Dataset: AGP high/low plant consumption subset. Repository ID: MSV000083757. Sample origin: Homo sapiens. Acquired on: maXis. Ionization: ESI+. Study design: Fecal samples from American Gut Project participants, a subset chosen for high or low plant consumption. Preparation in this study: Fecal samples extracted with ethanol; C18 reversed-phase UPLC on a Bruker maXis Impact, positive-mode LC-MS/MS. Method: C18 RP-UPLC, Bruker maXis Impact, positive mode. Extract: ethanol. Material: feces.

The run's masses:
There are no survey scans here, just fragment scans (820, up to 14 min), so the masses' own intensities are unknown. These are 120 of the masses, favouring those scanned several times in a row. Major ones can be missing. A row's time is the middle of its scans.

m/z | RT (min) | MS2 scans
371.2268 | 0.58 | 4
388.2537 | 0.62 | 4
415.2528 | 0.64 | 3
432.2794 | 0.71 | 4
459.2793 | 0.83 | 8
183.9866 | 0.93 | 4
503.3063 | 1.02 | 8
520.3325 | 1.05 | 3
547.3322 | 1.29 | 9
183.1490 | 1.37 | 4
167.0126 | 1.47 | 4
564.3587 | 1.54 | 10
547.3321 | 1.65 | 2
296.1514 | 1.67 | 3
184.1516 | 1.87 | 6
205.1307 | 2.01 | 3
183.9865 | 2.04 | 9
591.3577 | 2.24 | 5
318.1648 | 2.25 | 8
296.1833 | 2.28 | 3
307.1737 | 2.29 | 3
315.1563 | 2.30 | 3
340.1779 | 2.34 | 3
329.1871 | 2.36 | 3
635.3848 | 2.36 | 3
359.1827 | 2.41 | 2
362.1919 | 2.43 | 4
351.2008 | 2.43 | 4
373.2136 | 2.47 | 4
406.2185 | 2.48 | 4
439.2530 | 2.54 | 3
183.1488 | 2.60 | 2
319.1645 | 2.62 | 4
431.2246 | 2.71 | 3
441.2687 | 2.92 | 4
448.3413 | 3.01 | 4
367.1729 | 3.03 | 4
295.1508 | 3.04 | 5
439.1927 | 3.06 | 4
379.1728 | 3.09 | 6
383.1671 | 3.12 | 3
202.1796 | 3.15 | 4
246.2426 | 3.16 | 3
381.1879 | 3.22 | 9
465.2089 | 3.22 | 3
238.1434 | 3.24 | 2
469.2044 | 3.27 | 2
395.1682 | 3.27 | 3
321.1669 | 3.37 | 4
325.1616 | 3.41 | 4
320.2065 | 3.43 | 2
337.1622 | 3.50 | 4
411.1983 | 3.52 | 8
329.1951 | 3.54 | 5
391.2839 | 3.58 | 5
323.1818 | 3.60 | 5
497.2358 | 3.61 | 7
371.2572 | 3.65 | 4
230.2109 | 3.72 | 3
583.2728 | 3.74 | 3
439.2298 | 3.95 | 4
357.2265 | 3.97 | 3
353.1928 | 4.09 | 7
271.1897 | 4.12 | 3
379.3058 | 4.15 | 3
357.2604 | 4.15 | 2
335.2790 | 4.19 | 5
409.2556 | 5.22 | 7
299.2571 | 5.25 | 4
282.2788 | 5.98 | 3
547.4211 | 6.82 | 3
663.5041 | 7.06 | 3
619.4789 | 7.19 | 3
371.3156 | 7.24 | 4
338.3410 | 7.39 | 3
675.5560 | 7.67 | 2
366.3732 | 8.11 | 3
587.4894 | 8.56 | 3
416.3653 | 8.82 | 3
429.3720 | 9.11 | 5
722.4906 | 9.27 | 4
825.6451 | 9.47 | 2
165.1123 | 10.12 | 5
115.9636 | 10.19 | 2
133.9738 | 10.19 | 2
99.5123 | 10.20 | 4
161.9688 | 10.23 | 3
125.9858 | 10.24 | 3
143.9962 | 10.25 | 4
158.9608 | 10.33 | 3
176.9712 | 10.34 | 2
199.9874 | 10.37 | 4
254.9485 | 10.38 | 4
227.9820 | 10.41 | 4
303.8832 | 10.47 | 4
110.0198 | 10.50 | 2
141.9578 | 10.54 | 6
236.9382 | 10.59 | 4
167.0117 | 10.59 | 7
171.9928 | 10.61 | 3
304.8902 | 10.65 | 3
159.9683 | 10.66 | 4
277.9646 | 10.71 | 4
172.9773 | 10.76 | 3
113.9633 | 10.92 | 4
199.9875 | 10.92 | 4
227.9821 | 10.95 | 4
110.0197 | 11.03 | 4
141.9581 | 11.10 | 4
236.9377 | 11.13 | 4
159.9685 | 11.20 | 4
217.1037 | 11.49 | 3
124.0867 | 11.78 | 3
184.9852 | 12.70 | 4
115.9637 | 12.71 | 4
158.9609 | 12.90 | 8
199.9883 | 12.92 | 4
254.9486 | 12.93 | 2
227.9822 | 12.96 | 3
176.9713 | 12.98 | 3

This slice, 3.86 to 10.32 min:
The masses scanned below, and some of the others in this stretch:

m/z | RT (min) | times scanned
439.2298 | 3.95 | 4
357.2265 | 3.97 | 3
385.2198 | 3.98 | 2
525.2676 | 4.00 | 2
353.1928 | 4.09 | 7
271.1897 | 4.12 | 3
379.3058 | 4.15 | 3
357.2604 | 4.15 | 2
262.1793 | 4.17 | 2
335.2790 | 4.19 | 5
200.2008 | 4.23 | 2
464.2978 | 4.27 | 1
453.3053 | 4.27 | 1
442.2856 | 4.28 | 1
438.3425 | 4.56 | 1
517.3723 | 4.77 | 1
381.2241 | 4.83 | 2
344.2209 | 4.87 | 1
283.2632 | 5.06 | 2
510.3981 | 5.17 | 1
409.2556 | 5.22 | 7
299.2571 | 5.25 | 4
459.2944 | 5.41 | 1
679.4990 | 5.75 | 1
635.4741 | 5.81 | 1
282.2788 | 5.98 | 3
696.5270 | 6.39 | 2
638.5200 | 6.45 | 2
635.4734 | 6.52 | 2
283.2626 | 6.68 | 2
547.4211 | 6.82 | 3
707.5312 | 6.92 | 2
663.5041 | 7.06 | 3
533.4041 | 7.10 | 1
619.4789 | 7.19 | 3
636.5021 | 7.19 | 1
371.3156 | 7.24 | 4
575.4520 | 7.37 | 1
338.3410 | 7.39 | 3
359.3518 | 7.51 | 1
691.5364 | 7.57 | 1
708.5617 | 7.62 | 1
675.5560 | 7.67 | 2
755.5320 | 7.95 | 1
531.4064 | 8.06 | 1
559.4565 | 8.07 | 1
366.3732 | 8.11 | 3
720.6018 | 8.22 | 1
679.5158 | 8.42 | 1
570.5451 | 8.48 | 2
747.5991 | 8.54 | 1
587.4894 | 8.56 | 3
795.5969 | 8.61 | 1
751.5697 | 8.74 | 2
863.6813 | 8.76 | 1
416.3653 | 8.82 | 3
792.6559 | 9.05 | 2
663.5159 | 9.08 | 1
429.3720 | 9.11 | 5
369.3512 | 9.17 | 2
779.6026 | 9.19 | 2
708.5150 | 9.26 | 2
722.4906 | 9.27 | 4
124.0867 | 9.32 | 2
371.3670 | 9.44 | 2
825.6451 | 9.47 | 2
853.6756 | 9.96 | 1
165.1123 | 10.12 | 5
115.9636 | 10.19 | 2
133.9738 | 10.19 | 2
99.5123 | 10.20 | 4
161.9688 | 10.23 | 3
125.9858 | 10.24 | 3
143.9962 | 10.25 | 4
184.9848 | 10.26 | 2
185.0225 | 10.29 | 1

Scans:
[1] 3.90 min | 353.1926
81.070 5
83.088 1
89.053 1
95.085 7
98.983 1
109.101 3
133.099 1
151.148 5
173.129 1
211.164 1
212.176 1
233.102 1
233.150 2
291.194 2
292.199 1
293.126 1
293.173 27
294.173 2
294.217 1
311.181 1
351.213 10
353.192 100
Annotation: Ion C17H30NaO6+, likely [M+Na]+ of C17H30O6; structure open.
Structure candidates for C17H30O6 [M+Na]+, most likely first:
0.11 (3,7-diacetyloxy-2,8-dimethylnonan-5-yl) acetate, CC(=O)OC(CC(OC(C)=O)C(C)C)CC(OC(C)=O)C(C)C
0.11 2,2-bis(acetyloxymethyl)nonyl acetate, CCCCCCCC(COC(C)=O)(COC(C)=O)COC(C)=O
0.78 none of these
Fragment ions:
m/z 81.070 C6H9+
m/z 95.085 C7H11+
m/z 109.101 C8H13+
m/z 151.148 C11H19+
m/z 233.150 C13H22NaO2+ (C4H8O4 lost)
m/z 291.194 C16H28NaO3+ (CH2O3 lost)
m/z 293.173 C15H26NaO4+ (C2H4O2 lost)
m/z 353.192 precursor

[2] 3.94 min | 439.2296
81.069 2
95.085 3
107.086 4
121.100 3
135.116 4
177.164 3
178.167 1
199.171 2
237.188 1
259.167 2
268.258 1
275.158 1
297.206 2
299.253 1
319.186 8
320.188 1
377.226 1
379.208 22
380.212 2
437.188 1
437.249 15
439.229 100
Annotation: Ion C21H36NaO8+, likely [M+Na]+ of C21H36O8; structure open.
Fragment ions:
m/z 81.069 C6H9+
m/z 95.085 C7H11+
m/z 107.086 C8H11+
m/z 121.100 C9H13+
m/z 135.116 C10H15+
m/z 177.164 C13H21+
m/z 259.167 C15H24NaO2+ (C6H12O6 lost)
m/z 297.206 C17H29O4+ (C4H7NaO4 lost)
m/z 319.186 C17H28NaO4+ (C4H8O4 lost)
m/z 379.208 C19H32NaO6+ (C2H4O2 lost)
m/z 439.229 precursor

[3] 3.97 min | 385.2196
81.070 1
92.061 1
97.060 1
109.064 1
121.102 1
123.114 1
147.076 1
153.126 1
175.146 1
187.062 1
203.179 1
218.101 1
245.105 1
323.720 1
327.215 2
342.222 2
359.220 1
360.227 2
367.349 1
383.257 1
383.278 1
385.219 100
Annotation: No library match. No confident formula.

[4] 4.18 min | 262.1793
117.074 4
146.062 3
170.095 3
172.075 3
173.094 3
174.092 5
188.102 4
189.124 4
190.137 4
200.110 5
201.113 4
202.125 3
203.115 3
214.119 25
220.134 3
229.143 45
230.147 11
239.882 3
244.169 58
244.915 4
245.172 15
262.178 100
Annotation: Best ion formula, uncertain: C16H24NO2+. A better scan would help confirm this.

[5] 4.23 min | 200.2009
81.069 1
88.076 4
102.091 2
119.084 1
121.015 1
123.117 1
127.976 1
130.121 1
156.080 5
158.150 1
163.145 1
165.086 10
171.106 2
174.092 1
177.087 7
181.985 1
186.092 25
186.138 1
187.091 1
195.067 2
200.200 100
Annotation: Ion C12H26NO+, likely [M+H]+ of C12H25NO; structure open.

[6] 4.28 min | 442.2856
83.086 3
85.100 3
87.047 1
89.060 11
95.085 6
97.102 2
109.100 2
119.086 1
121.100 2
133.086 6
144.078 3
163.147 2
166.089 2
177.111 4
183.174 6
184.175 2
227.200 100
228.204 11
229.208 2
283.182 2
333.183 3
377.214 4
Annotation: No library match. No confident formula.

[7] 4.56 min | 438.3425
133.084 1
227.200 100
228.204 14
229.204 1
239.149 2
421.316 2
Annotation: [M+NH4]+ of C22H44O7; probably CCCCCCCCCCCC(=O)OCCOCCOCCOCCOCCO or a near isomer.
Fragment ions:
m/z 227.200 C14H27O2+

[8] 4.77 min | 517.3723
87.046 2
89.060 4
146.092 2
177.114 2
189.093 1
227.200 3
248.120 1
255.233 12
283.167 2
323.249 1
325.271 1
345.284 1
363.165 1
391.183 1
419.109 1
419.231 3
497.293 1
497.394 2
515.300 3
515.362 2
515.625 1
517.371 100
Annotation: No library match. No confident formula.

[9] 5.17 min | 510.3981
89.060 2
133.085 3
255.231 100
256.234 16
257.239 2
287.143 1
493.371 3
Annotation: Tentatively CCCCCCCCCCCCCC(=O)OCCOCCOCCOCCOCCOCCO or a related isomer (C26H52O8, [M+NH4]+). Likely class: Fatty Acyls.
Fragment ions:
m/z 255.231 C16H31O2+

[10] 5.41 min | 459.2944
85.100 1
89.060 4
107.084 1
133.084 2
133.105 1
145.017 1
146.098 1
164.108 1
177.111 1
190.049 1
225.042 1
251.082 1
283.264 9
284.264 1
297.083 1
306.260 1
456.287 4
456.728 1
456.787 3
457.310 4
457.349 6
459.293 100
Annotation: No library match. No confident formula.

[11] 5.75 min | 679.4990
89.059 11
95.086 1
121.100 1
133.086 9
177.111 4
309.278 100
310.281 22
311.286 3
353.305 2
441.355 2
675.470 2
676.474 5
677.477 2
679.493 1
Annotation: Tentatively CCCCCCCCC=CCCCCCCCC(=O)OCCOCCOCCOCCOCCOCCOCCOCCOCCO or a related isomer (C36H70O11, [M+H]+).
Fragment ions:
m/z 89.059 C4H9O2+
m/z 133.086 C6H13O3+
m/z 309.278 C20H37O2+
m/z 679.493 precursor

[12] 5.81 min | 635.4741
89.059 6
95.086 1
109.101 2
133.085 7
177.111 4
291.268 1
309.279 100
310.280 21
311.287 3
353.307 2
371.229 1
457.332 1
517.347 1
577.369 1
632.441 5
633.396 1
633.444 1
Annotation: Tentatively CCCCCCCCC=CCCCCCCCC(=O)OCCOCCOCCOCCOCCOCCOCCOCCO or a related isomer (C34H66O10, [M+H]+). Likely class: Fatty Acyls.
Structure candidates for C34H66O10 [M+H]+, most likely first:
0.38 CCCCCCCCC=CCCCCCCCC(=O)OCCOCCOCCOCCOCCOCCOCCOCCO
0.62 none of these
Fragment ions:
m/z 309.279 C20H37O2+

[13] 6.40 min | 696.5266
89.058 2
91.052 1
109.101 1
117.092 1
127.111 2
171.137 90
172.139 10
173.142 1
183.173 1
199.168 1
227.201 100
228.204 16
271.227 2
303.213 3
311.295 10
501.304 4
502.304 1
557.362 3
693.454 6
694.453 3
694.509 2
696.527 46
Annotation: Tentatively CCCCCCCCCCCC(=O)OCCOCCOCCOCCOCCOCCOCCOCCOC(=O)CCCCCCC or a related isomer (C36H70O11, [M+NH4]+). Likely class: Fatty Acyls.
Fragment ions:
m/z 171.137 C10H19O2+
m/z 227.201 C14H27O2+
m/z 311.295 C20H39O2+
m/z 696.527 precursor

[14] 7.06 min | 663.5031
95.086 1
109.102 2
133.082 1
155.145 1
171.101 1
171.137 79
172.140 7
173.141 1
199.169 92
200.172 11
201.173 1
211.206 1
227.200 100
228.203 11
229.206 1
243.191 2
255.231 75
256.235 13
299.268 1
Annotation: Best ion formula, uncertain: C36H71O10+. This ion alone may not settle the call.
Fragment ions:
m/z 171.137 C10H19O2+
m/z 199.169 C12H23O2+
m/z 227.200 C14H27O2+
m/z 255.231 C16H31O2+

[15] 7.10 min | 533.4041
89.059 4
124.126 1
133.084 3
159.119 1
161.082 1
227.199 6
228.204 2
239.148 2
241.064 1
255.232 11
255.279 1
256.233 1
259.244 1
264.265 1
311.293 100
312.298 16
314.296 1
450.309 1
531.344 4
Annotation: Ion C29H57O8+, likely [M+H]+ of C29H56O8; structure open.
Structure candidates for C29H56O8 [M+H]+, most likely first:
0.48 CCCCCCCCCCCCCCCCCC(=O)OCCOCCOCCOCCOCCC(=O)O
0.11 CCCCCCCCCCCCCCCCCC(=O)OCCOCCOCCOCCOCC(=O)OC
0.41 none of these
Fragment ions:
m/z 255.232 C16H31O2+
m/z 311.293 C20H39O2+

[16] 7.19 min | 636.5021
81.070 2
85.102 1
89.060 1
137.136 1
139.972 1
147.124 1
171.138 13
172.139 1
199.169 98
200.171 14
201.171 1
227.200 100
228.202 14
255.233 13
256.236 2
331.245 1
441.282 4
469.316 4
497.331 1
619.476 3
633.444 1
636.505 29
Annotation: Tentatively CCCCCCCCCCCC(=O)OCCOCCOCCOCCOCCOCCOC(=O)CCCCCCCCC or a related isomer (C34H66O9, [M+NH4]+).
Fragment ions:
m/z 171.138 C10H19O2+
m/z 199.169 C12H23O2+
m/z 227.200 C14H27O2+
m/z 636.505 precursor

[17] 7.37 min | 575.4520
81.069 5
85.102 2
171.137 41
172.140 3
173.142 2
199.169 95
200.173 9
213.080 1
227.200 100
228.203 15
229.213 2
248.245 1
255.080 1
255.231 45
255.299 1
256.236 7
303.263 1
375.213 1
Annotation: [M+H]+ of C32H62O8; probably CCCCCCCCCCCC(=O)OCCOCCOCCOCCOCCOC(=O)CCCCCCCCC or a near isomer. Likely class: Glycerolipids.
Fragment ions:
m/z 81.069 C6H9+
m/z 171.137 C10H19O2+
m/z 199.169 C12H23O2+
m/z 227.200 C14H27O2+
m/z 255.231 C16H31O2+

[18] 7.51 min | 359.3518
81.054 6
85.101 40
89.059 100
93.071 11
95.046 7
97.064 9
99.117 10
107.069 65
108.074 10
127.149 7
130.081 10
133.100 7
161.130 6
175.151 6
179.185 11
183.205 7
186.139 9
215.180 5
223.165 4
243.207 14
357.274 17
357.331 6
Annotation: Ion C22H47O3+, likely [M+H]+ of C22H46O3; structure open. A better scan would help confirm this.
Structure candidates for C22H46O3 [M+H]+, most likely first:
0.44 2-(2-octadecoxyethoxy)ethanol, CCCCCCCCCCCCCCCCCCOCCOCCO
0.05 2-[2-(16-methylheptadecoxy)ethoxy]ethanol, CC(C)CCCCCCCCCCCCCCCOCCOCCO
0.51 none of these
Fragment ions:
m/z 85.101 C6H13+
m/z 97.064 C6H9O+
m/z 99.117 C7H15+

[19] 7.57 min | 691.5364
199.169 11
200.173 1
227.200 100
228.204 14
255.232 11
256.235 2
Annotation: Best ion formula, uncertain: C38H75O10+. This ion alone may not settle the call.
Fragment ions:
m/z 199.169 C12H23O2+
m/z 227.200 C14H27O2+
m/z 255.232 C16H31O2+

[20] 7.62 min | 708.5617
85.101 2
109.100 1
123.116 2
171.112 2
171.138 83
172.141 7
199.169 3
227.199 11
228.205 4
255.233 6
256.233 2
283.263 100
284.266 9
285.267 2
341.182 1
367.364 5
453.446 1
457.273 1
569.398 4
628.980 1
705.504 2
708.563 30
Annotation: Ion C38H78NO10+, likely [M+NH4]+ of C38H74O10; structure open.
Fragment ions:
m/z 171.138 C10H19O2+
m/z 227.199 C14H27O2+
m/z 283.263 C18H35O2+
m/z 708.563 precursor

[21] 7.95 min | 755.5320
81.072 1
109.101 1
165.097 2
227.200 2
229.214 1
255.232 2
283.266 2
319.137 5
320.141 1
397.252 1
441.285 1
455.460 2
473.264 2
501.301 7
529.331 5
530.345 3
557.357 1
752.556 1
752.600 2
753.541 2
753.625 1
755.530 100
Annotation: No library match. No confident formula.

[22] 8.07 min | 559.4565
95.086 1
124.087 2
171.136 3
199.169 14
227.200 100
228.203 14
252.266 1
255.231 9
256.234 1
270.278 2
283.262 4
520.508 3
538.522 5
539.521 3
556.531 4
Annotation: Best ion formula, uncertain: C32H63O7+.
Structure candidates for C32H62O7 [M+H]+, most likely first:
0.43 CCCCCCCCCCCC(=O)OCCOCCOCCOCCOC(=O)CCCCCCCCCCC
0.57 none of these
Fragment ions:
m/z 199.169 C12H23O2+
m/z 227.200 C14H27O2+
m/z 255.231 C16H31O2+

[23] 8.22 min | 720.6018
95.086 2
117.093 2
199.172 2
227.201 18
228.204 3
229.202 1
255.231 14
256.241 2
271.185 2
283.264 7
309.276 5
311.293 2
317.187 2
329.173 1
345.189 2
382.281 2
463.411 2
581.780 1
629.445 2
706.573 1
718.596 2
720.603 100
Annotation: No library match. No confident formula.

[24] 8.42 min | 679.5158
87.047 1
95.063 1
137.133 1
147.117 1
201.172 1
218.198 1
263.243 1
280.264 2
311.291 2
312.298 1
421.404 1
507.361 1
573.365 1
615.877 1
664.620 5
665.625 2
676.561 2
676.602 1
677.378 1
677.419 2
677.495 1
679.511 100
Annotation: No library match. No confident formula.

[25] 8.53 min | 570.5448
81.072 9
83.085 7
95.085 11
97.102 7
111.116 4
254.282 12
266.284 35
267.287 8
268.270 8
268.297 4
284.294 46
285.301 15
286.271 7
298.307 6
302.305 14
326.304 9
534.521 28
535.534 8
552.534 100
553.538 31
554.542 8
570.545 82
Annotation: A weak lead: Cer 35:0;O3, C35H71NO4, [M+H]+.
Fragment ions:
m/z 83.085 C6H11+
m/z 95.085 C7H11+
m/z 97.102 C7H13+
m/z 266.284 C18H36N+
m/z 284.294 C18H38NO+
m/z 302.305 C18H40NO2+
m/z 326.304 C20H40NO2+
m/z 534.521 C35H68NO2+ (2 H2O lost)
m/z 552.534 C35H70NO3+ (H2O lost)
m/z 570.545 precursor

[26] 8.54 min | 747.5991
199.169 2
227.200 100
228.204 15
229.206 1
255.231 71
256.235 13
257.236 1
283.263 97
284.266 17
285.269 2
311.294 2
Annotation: [M+H]+ of C42H82O10; probably CCCCCCCCCCCCCCCC(=O)OCCOCCOCCOCCOCCOCCOCCOC(=O)CCCCCCCCCCC or a near isomer.
Fragment ions:
m/z 227.200 C14H27O2+
m/z 255.231 C16H31O2+
m/z 283.263 C18H35O2+

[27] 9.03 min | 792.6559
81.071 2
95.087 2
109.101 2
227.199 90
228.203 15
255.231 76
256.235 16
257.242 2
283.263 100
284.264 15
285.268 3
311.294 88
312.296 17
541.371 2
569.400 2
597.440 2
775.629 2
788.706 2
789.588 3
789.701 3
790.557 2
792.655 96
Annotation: Tentatively CCCCCCCCCCCCCCCCCC(=O)OCCOCCOCCOCCOCCOCCOCCOC(=O)CCCCCCCCCCC or a related isomer (C44H86O10, [M+NH4]+). Likely class: Glycerolipids.
Fragment ions:
m/z 227.199 C14H27O2+
m/z 255.231 C16H31O2+
m/z 283.263 C18H35O2+
m/z 311.294 C20H39O2+
m/z 792.655 precursor

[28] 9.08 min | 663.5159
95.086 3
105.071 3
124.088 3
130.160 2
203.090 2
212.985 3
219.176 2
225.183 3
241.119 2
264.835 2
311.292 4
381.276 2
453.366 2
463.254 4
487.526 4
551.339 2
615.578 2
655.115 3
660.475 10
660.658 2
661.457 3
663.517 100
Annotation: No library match. No confident formula.

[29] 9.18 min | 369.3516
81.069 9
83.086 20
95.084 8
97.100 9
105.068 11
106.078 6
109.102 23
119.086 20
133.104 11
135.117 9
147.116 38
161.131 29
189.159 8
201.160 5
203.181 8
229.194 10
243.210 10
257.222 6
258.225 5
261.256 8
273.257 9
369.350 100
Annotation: Ion formula C27H45+; adduct and structure open.

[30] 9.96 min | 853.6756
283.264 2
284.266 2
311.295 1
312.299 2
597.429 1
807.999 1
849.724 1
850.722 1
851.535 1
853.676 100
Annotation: Best ion formula, uncertain: C48H94NaO10+. This ion alone may not settle the call.

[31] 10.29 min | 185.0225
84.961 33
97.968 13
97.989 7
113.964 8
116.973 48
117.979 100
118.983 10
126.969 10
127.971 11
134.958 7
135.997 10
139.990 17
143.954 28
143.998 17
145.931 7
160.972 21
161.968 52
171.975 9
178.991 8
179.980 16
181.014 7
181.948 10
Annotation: Reads as inorganic or metal-containing ion.

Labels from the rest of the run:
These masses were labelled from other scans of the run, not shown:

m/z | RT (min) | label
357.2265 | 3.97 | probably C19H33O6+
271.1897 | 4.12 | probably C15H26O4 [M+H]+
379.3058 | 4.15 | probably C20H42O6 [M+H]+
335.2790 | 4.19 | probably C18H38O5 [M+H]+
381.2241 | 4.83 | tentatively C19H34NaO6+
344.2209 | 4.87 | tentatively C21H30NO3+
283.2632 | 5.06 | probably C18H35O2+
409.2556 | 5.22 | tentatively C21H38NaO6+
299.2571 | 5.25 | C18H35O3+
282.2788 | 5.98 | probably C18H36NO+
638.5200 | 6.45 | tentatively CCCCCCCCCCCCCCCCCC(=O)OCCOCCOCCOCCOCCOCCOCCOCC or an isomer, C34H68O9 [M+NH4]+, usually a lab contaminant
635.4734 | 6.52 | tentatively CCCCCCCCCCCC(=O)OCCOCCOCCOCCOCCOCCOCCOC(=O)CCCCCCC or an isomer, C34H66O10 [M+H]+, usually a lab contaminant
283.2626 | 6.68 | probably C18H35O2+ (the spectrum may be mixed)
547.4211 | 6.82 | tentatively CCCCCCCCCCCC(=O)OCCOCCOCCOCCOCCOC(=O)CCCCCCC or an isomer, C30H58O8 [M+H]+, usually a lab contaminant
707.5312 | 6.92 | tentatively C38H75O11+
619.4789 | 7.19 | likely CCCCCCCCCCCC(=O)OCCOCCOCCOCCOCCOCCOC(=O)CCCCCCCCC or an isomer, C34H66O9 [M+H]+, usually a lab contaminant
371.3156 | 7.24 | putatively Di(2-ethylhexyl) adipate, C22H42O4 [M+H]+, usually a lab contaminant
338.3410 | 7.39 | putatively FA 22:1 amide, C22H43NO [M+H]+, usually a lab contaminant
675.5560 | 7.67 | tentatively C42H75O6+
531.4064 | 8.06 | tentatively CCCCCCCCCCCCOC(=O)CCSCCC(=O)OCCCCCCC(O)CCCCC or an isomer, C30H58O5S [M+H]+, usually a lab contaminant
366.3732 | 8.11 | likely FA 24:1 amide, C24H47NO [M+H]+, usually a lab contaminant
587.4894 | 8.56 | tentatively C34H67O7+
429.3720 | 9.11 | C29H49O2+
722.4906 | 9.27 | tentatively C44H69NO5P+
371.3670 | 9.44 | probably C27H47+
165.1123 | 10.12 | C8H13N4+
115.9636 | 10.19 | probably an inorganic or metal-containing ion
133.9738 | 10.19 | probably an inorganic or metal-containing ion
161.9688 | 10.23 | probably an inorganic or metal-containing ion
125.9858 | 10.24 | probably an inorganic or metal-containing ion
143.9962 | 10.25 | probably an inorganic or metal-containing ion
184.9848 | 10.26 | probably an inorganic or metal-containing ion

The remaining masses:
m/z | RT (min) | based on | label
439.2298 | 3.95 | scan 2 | probably C21H36O8 [M+Na]+
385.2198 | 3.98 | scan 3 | unknown
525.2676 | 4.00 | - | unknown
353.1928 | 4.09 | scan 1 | probably C17H30O6 [M+Na]+
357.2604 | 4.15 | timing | probably [M+Na]+ of the molecule that gives 335.2790 (C18H38O5)
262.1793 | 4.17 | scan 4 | tentatively C16H24NO2+
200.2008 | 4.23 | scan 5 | probably C12H25NO [M+H]+
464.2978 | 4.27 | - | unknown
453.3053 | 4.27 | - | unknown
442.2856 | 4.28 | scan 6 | unknown
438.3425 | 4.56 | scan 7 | likely CCCCCCCCCCCC(=O)OCCOCCOCCOCCOCCO or an isomer, C22H44O7 [M+NH4]+, usually a lab contaminant
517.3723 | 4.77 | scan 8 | unknown
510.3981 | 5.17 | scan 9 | tentatively CCCCCCCCCCCCCC(=O)OCCOCCOCCOCCOCCOCCO or an isomer, C26H52O8 [M+NH4]+, usually a lab contaminant
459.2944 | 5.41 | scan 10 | unknown
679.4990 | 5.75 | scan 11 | tentatively CCCCCCCCC=CCCCCCCCC(=O)OCCOCCOCCOCCOCCOCCOCCOCCOCCO or an isomer, C36H70O11 [M+H]+, usually a lab contaminant
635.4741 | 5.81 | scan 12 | tentatively CCCCCCCCC=CCCCCCCCC(=O)OCCOCCOCCOCCOCCOCCOCCOCCO or an isomer, C34H66O10 [M+H]+, usually a lab contaminant
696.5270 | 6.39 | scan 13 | tentatively CCCCCCCCCCCC(=O)OCCOCCOCCOCCOCCOCCOCCOCCOC(=O)CCCCCCC or an isomer, C36H70O11 [M+NH4]+, usually a lab contaminant
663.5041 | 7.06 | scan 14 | tentatively C36H71O10+
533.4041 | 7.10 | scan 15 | probably C29H56O8 [M+H]+
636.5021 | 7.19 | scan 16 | tentatively CCCCCCCCCCCC(=O)OCCOCCOCCOCCOCCOCCOC(=O)CCCCCCCCC or an isomer, C34H66O9 [M+NH4]+, usually a lab contaminant
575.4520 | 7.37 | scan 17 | likely CCCCCCCCCCCC(=O)OCCOCCOCCOCCOCCOC(=O)CCCCCCCCC or an isomer, C32H62O8 [M+H]+, usually a lab contaminant
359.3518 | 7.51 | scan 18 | probably C22H46O3 [M+H]+
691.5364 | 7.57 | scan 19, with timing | probably [M+H]+ of the molecule that gives 708.5617 (C38H74O10)
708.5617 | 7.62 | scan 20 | probably C38H74O10 [M+NH4]+
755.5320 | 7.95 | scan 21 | unknown
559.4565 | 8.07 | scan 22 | tentatively C32H63O7+
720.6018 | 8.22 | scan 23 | unknown
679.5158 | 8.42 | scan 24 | unknown
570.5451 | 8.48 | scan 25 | tentatively Cer 35:0;O3, C35H71NO4 [M+H]+
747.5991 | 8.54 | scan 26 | likely CCCCCCCCCCCCCCCC(=O)OCCOCCOCCOCCOCCOCCOCCOC(=O)CCCCCCCCCCC or an isomer, C42H82O10 [M+H]+, usually a lab contaminant
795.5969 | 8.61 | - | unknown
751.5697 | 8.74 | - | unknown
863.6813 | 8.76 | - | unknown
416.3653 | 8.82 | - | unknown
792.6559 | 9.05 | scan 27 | tentatively CCCCCCCCCCCCCCCCCC(=O)OCCOCCOCCOCCOCCOCCOCCOC(=O)CCCCCCCCCCC or an isomer, C44H86O10 [M+NH4]+, usually a lab contaminant
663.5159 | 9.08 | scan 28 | unknown
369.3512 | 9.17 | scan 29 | probably C27H45+
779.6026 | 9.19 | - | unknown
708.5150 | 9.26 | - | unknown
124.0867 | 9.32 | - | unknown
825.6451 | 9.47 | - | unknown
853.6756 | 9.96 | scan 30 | tentatively C48H94NaO10+
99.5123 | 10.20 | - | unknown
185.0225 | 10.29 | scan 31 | probably an inorganic or metal-containing ion

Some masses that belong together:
- At 4.19 min, 2 masses probably come from one molecule, C18H38O5: 335.2790 [M+H]+ and 357.2604 [M+Na]+.
- At 7.62 min, 2 masses probably come from one molecule, C38H74O10: 708.5617 [M+NH4]+ and 691.5364 [M+H]+.